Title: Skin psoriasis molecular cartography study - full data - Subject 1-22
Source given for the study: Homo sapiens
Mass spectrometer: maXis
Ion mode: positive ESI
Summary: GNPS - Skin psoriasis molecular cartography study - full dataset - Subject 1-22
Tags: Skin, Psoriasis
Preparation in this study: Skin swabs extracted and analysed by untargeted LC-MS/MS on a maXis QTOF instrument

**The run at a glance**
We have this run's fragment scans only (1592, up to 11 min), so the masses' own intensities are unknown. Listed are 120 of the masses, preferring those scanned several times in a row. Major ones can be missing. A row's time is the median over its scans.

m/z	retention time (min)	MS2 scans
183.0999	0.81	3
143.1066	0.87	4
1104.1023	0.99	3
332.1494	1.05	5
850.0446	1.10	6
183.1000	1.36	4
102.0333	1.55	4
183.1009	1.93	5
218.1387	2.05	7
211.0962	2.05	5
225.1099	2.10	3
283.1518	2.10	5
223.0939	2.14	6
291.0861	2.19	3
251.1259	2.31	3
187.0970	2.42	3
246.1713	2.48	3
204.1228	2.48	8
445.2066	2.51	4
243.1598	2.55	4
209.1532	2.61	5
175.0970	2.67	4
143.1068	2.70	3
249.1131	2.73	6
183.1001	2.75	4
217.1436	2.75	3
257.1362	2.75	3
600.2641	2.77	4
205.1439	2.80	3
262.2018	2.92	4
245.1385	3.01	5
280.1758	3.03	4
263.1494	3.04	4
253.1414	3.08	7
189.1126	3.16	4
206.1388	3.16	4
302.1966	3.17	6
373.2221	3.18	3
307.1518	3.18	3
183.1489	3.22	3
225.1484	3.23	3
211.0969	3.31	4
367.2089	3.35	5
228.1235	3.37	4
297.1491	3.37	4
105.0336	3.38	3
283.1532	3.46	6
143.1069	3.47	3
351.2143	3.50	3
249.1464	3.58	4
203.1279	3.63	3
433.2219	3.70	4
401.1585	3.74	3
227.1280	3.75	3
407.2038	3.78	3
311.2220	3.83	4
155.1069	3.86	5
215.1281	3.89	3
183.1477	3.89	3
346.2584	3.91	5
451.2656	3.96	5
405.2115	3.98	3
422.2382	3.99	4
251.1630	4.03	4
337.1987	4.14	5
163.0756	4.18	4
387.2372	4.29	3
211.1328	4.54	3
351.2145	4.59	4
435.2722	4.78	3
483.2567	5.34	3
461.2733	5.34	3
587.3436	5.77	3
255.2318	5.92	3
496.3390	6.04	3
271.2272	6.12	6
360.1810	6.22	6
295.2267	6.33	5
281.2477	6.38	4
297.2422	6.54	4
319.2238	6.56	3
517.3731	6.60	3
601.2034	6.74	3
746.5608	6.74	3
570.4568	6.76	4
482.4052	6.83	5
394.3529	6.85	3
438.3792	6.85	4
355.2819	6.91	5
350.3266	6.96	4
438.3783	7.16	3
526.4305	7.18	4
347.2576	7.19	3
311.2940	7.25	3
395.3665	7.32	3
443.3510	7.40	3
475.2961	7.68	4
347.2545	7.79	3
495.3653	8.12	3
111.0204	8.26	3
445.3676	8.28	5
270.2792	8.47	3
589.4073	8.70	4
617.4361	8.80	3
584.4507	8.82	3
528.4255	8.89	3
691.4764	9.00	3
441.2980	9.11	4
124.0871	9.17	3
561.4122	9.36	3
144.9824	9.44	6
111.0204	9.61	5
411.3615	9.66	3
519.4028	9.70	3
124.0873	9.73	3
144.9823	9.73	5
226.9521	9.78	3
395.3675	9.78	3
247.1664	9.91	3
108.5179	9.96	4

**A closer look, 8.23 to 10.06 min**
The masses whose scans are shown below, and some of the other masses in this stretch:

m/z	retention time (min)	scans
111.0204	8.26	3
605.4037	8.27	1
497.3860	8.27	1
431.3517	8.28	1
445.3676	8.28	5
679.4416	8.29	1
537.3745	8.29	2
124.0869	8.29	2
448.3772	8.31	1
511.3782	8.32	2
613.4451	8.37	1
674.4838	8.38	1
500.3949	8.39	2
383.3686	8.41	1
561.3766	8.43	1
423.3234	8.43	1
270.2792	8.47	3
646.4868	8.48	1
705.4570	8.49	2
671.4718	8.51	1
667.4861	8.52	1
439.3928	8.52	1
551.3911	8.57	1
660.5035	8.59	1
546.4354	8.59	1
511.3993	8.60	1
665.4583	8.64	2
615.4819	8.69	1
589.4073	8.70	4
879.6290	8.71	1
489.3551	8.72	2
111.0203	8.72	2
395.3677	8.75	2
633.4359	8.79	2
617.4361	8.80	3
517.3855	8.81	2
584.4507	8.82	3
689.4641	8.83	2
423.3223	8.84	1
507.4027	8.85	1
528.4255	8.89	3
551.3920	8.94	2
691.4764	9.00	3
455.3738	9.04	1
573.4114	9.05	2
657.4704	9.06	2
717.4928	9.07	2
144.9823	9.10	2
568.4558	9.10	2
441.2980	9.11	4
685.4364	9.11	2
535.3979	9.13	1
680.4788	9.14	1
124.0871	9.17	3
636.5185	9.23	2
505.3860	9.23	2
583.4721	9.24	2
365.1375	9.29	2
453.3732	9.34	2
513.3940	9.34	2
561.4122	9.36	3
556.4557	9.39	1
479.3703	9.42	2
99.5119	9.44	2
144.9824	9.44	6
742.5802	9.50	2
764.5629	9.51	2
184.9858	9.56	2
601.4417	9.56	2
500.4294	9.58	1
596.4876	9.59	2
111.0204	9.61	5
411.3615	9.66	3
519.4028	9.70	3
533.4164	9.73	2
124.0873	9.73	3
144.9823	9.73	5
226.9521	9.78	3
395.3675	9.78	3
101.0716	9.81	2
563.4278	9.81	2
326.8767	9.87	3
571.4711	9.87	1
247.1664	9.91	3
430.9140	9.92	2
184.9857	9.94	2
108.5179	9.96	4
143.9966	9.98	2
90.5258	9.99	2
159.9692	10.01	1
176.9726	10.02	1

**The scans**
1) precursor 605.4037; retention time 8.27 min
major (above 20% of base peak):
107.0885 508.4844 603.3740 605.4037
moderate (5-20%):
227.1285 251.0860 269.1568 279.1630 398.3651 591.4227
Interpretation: Best ion formula, uncertain: C35H57O8+.

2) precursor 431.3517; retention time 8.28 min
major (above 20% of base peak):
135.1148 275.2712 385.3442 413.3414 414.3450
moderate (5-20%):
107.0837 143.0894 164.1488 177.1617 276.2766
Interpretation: Ion formula C28H47O3+; adduct and structure open. (p = 0.98).
Peaks: 275.2712 = C20H35+ | 385.3442 = C27H45O+ (CH2O2 lost) | 413.3414 = C28H45O2+ (H2O lost)

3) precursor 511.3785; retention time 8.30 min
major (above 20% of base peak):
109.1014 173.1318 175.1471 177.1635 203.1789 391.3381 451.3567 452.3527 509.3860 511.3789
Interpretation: Ion formula C33H51O4+; adduct and structure open. Much of the strong signal is not assigned to this ion.

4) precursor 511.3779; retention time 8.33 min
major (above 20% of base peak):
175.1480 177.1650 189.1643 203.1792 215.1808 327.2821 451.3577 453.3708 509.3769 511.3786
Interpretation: Ion formula C33H51O4+; adduct and structure open. (p = 0.90).
Peaks: 175.1480 = C13H19+ | 177.1650 = C13H21+ | 189.1643 = C14H21+ | 203.1792 = C15H23+ | 215.1808 = C16H23+ | 451.3577 = C31H47O2+ (C2H4O2 lost) | 453.3708 = C31H49O2+ (C2H2O2 lost)

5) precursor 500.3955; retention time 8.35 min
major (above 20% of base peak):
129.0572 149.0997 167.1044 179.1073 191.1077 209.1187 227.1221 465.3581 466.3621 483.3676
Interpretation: Ion formula C28H54NO6+; adduct and structure open. This scan alone may not settle the call. (p = 0.93).
Peaks: 179.1073 = C11H15O2+ | 191.1077 = C12H15O2+ | 209.1187 = C15H15N+• | 465.3581 = C28H49O5+ (H2O + NH3 lost) | 466.3621 = C28H50O5+• | 483.3676 = C28H51O6+ (NH3 lost)

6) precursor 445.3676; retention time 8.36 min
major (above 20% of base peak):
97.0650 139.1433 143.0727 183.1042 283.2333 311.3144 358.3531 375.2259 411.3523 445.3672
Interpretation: Best ion formula, uncertain: C29H49O3+. Much of the strong signal is not assigned to this ion.

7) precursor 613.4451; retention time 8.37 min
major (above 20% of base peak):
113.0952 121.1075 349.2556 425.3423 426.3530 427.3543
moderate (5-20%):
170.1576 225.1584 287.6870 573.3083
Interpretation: No confident match or formula.

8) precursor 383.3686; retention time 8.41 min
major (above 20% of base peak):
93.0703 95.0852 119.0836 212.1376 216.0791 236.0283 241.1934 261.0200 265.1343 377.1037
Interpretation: Fragments with one fitting formula: 95.0852 C7H11+, 93.0703 C7H9+.

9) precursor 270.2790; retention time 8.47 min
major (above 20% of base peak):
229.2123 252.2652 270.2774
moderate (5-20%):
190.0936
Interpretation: Best ion formula, uncertain: C17H36NO+.

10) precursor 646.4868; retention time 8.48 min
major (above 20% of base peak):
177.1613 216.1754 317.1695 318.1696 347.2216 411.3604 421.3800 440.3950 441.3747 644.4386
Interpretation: No confident match or formula.

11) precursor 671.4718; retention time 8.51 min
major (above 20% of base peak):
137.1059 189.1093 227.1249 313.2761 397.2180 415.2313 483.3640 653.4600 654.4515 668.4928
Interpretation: Neutral losses: H2O to 653.4600.

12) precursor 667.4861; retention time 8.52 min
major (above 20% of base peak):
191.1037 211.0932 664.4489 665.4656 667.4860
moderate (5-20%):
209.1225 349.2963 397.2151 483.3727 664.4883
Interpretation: No annotation.

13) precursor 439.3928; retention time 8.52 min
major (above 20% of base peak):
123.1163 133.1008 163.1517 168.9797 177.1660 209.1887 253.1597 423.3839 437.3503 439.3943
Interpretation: Best ion formula, uncertain: C31H51O+.

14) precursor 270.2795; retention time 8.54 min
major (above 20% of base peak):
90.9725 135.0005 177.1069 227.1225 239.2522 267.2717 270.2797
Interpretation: Best ion formula, uncertain: C17H36NO+. This scan alone may not settle the call.

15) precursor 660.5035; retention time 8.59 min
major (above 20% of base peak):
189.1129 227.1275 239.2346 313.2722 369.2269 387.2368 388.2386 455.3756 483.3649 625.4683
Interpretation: C36H70NO9+; most likely C36H66O9 as [M+NH4]+. No structure assigned. (p = 0.89).
Peaks: 189.1129 = C9H17O4+ | 227.1275 = C12H19O4+ | 313.2722 = C19H37O3+ | 387.2368 = C20H35O7+ | 455.3756 = C27H51O5+ | 483.3649 = C28H51O6+ | 625.4683 = C36H65O8+ (H2O + NH3 lost)

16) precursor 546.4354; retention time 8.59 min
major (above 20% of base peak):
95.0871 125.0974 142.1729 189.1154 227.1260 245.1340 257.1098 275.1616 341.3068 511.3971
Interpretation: Neutral losses: H2O + NH3 to 511.3971.

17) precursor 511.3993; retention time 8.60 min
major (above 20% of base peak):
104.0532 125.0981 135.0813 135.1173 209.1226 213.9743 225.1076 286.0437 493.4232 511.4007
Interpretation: Fragments with one fitting formula: 135.1173 C10H15+, 135.0813 C9H11O+.

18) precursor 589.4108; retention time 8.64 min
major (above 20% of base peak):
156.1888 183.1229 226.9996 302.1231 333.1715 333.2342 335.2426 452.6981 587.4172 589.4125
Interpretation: Unassigned.

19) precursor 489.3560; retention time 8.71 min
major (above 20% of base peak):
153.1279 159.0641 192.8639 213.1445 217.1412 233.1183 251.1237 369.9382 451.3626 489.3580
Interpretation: Best ion formula, uncertain: C28H50NaO5+. This ion alone may not settle the call. Much of the strong signal is not assigned to this ion.

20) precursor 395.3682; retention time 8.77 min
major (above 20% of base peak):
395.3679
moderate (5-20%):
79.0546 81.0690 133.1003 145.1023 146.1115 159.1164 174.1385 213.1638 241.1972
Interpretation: Best ion formula, uncertain: C29H47+.

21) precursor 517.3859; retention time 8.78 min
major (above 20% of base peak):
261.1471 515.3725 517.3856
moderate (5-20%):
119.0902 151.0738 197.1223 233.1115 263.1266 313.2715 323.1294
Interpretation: Best ion formula, uncertain: C32H53O5+. This scan alone may not settle the call.

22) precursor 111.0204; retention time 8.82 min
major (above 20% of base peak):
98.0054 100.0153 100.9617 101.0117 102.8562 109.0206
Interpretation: Best ion formula, uncertain: C2H8O3P+. This scan alone may not settle the call. Much of the strong signal is not assigned to this ion.

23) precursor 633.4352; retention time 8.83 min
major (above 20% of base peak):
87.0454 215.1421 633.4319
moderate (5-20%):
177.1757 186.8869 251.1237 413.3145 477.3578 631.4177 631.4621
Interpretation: Best ion formula, uncertain: C37H61O8+.

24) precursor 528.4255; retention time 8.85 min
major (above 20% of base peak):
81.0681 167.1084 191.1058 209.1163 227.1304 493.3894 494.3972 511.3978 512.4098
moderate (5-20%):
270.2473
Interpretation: Best ion formula, uncertain: C30H58NO6+. (p = 0.54).
Peaks: 191.1058 = C12H15O2+ | 209.1163 = C12H17O3+ | 227.1304 = C15H17NO+• | 493.3894 = C30H53O5+ (H2O + NH3 lost) | 494.3972 = C30H54O5+• | 511.3978 = C30H55O6+ (NH3 lost)

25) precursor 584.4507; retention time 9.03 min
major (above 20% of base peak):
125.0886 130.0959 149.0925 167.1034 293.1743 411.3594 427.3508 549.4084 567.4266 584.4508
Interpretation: Neutral losses: NH3 to 567.4266. Formula candidates: C31H63NNaO7+, score 0.13.

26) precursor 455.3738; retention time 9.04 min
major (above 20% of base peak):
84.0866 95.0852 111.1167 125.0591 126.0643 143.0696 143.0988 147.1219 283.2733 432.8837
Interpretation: Fragments with one fitting formula: 111.1167 C8H15+, 95.0852 C7H11+.

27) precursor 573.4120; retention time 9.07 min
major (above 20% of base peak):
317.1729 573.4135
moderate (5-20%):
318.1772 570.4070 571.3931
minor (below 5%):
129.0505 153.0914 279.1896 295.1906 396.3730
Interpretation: C33H58NaO6+; most likely C33H58O6 as [M+Na]+. No structure assigned. This scan alone may not settle the call. (p = 0.83).
Peaks: 153.0914 = C9H13O2+ | 295.1906 = C17H27O4+ | 317.1729 = C17H26NaO4+ | 573.4135 = precursor

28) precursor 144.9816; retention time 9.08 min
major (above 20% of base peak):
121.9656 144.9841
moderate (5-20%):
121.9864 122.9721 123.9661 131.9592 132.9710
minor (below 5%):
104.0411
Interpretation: Reads as inorganic or metal-containing ion. (p = 0.80)

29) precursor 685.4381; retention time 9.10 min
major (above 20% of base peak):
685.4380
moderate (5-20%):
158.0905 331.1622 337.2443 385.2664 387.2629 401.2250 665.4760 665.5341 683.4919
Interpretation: Best ion formula, uncertain: C42H63NaO4P+. This ion alone may not settle the call.

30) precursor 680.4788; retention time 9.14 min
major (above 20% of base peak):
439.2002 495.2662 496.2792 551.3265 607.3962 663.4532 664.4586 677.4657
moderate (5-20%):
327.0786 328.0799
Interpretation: [M+NH4]+ of C42H63O4P, probably Tris(2,4-di-tert-butylphenyl)phosphate, CC(C)(C)c1ccc(OP(=O)(Oc2ccc(C(C)(C)C)cc2C(C)(C)C)Oc2ccc(C(C)(C)C)cc2C(C)(C)C)c(C(C)(C)C)c1. (p = 0.80).
Structure candidates for C42H63O4P [M+NH4]+, most likely first: Tris(2,4-di-tert-butylphenyl)phosphate, CC(C)(C)c1ccc(OP(=O)(Oc2ccc(C(C)(C)C)cc2C(C)(C)C)Oc2ccc(C(C)(C)C)cc2C(C)(C)C)c(C(C)(C)C)c1 0.80 | not listed 0.20
Peaks: 439.2002 = C26H32O4P+ | 495.2662 = C30H40O4P+ | 551.3265 = C34H48O4P+ | 663.4532 = C42H64O4P+ (NH3 lost)

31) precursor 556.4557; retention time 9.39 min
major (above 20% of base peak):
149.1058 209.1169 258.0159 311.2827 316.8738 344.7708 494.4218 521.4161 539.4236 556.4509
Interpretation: Neutral losses: H2O + NH3 to 521.4161.

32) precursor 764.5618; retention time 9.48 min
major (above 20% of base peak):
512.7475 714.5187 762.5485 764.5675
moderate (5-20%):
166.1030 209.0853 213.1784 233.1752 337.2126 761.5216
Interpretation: Best ion formula, uncertain: C42H79NNaO9+. This ion alone may not settle the call.

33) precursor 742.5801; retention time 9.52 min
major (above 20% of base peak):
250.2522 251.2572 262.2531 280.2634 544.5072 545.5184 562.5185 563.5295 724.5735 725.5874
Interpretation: C42H80NO9+; most likely C42H79NO9 as [M+H]+. No structure assigned. (p = 0.94).
Peaks: 250.2522 = C17H32N+ | 262.2531 = C18H32N+ | 280.2634 = C18H34NO+ | 544.5072 = C36H66NO2+ | 545.5184 = C36H67NO2+• | 562.5185 = C36H68NO3+ | 724.5735 = C42H78NO8+ (H2O lost)

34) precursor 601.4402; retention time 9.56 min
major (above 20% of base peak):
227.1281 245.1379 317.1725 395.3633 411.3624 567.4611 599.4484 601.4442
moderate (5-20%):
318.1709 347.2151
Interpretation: No annotation.

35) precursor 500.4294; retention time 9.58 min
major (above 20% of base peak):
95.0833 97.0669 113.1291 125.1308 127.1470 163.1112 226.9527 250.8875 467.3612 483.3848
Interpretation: Best ion formula, uncertain: C29H58NO5+. Much of the strong signal is not assigned to this ion.

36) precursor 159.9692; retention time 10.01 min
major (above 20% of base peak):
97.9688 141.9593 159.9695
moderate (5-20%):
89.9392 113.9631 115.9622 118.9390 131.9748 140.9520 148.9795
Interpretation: Best ion formula, uncertain: C4H2NO4S+. This spectrum alone may not be enough to confirm it.

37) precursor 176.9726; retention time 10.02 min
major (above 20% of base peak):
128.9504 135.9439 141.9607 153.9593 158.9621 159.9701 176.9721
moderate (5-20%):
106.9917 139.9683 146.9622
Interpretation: Neutral losses: H2O to 158.9621, CH2O to 146.9622.

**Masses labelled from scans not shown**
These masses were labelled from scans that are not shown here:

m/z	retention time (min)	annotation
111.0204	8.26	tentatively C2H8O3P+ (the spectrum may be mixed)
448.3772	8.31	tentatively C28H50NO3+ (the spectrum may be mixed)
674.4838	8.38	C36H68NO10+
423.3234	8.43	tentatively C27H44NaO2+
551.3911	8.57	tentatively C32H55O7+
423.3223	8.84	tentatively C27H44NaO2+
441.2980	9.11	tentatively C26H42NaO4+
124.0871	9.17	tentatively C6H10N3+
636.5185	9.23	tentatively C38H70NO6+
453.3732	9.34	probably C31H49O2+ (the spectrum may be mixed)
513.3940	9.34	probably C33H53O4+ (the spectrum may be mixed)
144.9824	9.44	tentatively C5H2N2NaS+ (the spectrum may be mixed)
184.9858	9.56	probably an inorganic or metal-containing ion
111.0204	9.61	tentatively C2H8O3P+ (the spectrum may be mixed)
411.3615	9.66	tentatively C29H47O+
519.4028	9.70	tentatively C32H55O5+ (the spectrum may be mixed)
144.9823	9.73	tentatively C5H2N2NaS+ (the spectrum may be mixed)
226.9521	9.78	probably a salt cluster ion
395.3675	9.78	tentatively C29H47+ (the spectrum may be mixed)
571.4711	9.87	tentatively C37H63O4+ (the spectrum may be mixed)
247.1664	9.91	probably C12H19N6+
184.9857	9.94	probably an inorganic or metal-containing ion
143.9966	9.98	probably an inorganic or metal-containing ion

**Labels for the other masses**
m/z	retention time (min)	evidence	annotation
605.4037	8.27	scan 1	tentatively C35H57O8+
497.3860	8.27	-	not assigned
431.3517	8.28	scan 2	C28H47O3+
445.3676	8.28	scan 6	tentatively C29H49O3+ (the spectrum may be mixed)
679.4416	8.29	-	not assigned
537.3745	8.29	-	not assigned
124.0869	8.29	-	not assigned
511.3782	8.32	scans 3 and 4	probably C33H51O4+ (the spectrum may be mixed)
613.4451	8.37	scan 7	not assigned
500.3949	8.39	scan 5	probably C28H54NO6+
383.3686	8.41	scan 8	not assigned
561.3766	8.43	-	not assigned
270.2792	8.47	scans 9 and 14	tentatively C17H36NO+
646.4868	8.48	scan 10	not assigned
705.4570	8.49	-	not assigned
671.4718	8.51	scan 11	not assigned
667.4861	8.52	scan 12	not assigned
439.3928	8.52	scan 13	tentatively C31H51O+
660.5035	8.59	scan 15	probably C36H66O9 [M+NH4]+
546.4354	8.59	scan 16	not assigned
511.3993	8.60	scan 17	not assigned
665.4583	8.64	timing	probably [M+Na]+ of the molecule that gives 660.5035 (C36H66O9)
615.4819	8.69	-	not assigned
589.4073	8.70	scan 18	not assigned
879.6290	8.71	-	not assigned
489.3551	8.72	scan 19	tentatively C28H50NaO5+ (the spectrum may be mixed)
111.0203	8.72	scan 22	tentatively C2H8O3P+ (the spectrum may be mixed)
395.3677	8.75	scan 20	tentatively C29H47+
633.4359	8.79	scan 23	tentatively C37H61O8+
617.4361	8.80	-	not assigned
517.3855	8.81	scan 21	tentatively C32H53O5+
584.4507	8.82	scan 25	not assigned
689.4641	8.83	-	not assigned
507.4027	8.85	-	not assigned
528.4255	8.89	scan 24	tentatively C30H58NO6+
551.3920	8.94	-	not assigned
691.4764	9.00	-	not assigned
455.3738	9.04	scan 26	not assigned
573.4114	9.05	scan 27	probably C33H58O6 [M+Na]+
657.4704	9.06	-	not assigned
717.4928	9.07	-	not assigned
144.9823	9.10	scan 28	probably an inorganic or metal-containing ion
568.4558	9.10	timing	probably [M+NH4]+ of the molecule that gives 573.4114 (C33H58O6)
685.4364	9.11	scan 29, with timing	probably [M+Na]+ of the molecule that gives 680.4788 (likely Tris(2,4-di-tert-butylphenyl)phosphate), usually a lab contaminant
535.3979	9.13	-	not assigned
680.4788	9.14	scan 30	likely Tris(2,4-di-tert-butylphenyl)phosphate, C42H63O4P [M+NH4]+, usually a lab contaminant
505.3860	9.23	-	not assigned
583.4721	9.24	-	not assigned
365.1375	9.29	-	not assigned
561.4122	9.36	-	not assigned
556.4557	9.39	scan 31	not assigned
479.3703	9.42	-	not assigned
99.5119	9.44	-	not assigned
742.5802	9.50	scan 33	probably C42H79NO9 [M+H]+
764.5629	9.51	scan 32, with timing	probably [M+Na]+ of the molecule that gives 742.5802 (C42H79NO9)
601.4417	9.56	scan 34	not assigned
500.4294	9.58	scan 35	tentatively C29H58NO5+ (the spectrum may be mixed)
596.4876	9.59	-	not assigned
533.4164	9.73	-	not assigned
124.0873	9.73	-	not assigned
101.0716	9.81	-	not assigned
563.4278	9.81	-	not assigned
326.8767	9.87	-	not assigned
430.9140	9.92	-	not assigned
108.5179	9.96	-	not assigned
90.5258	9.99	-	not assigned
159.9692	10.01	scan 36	tentatively C4H2NO4S+
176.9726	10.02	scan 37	not assigned

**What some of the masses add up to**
- At 8.59 min, 2 masses probably come from one molecule, C36H66O9: 660.5035 [M+NH4]+ and 665.4583 [M+Na]+.
- At 9.05 min, 2 masses probably come from one molecule, C33H58O6: 573.4114 [M+Na]+ and 568.4558 [M+NH4]+.
- At 9.14 min, 2 masses probably come from one molecule, likely Tris(2,4-di-tert-butylphenyl)phosphate (C42H63O4P), usually a lab contaminant: 680.4788 [M+NH4]+ and 685.4364 [M+Na]+.
- At 9.50 min, 2 masses probably come from one molecule, C42H79NO9: 742.5802 [M+H]+ and 764.5629 [M+Na]+.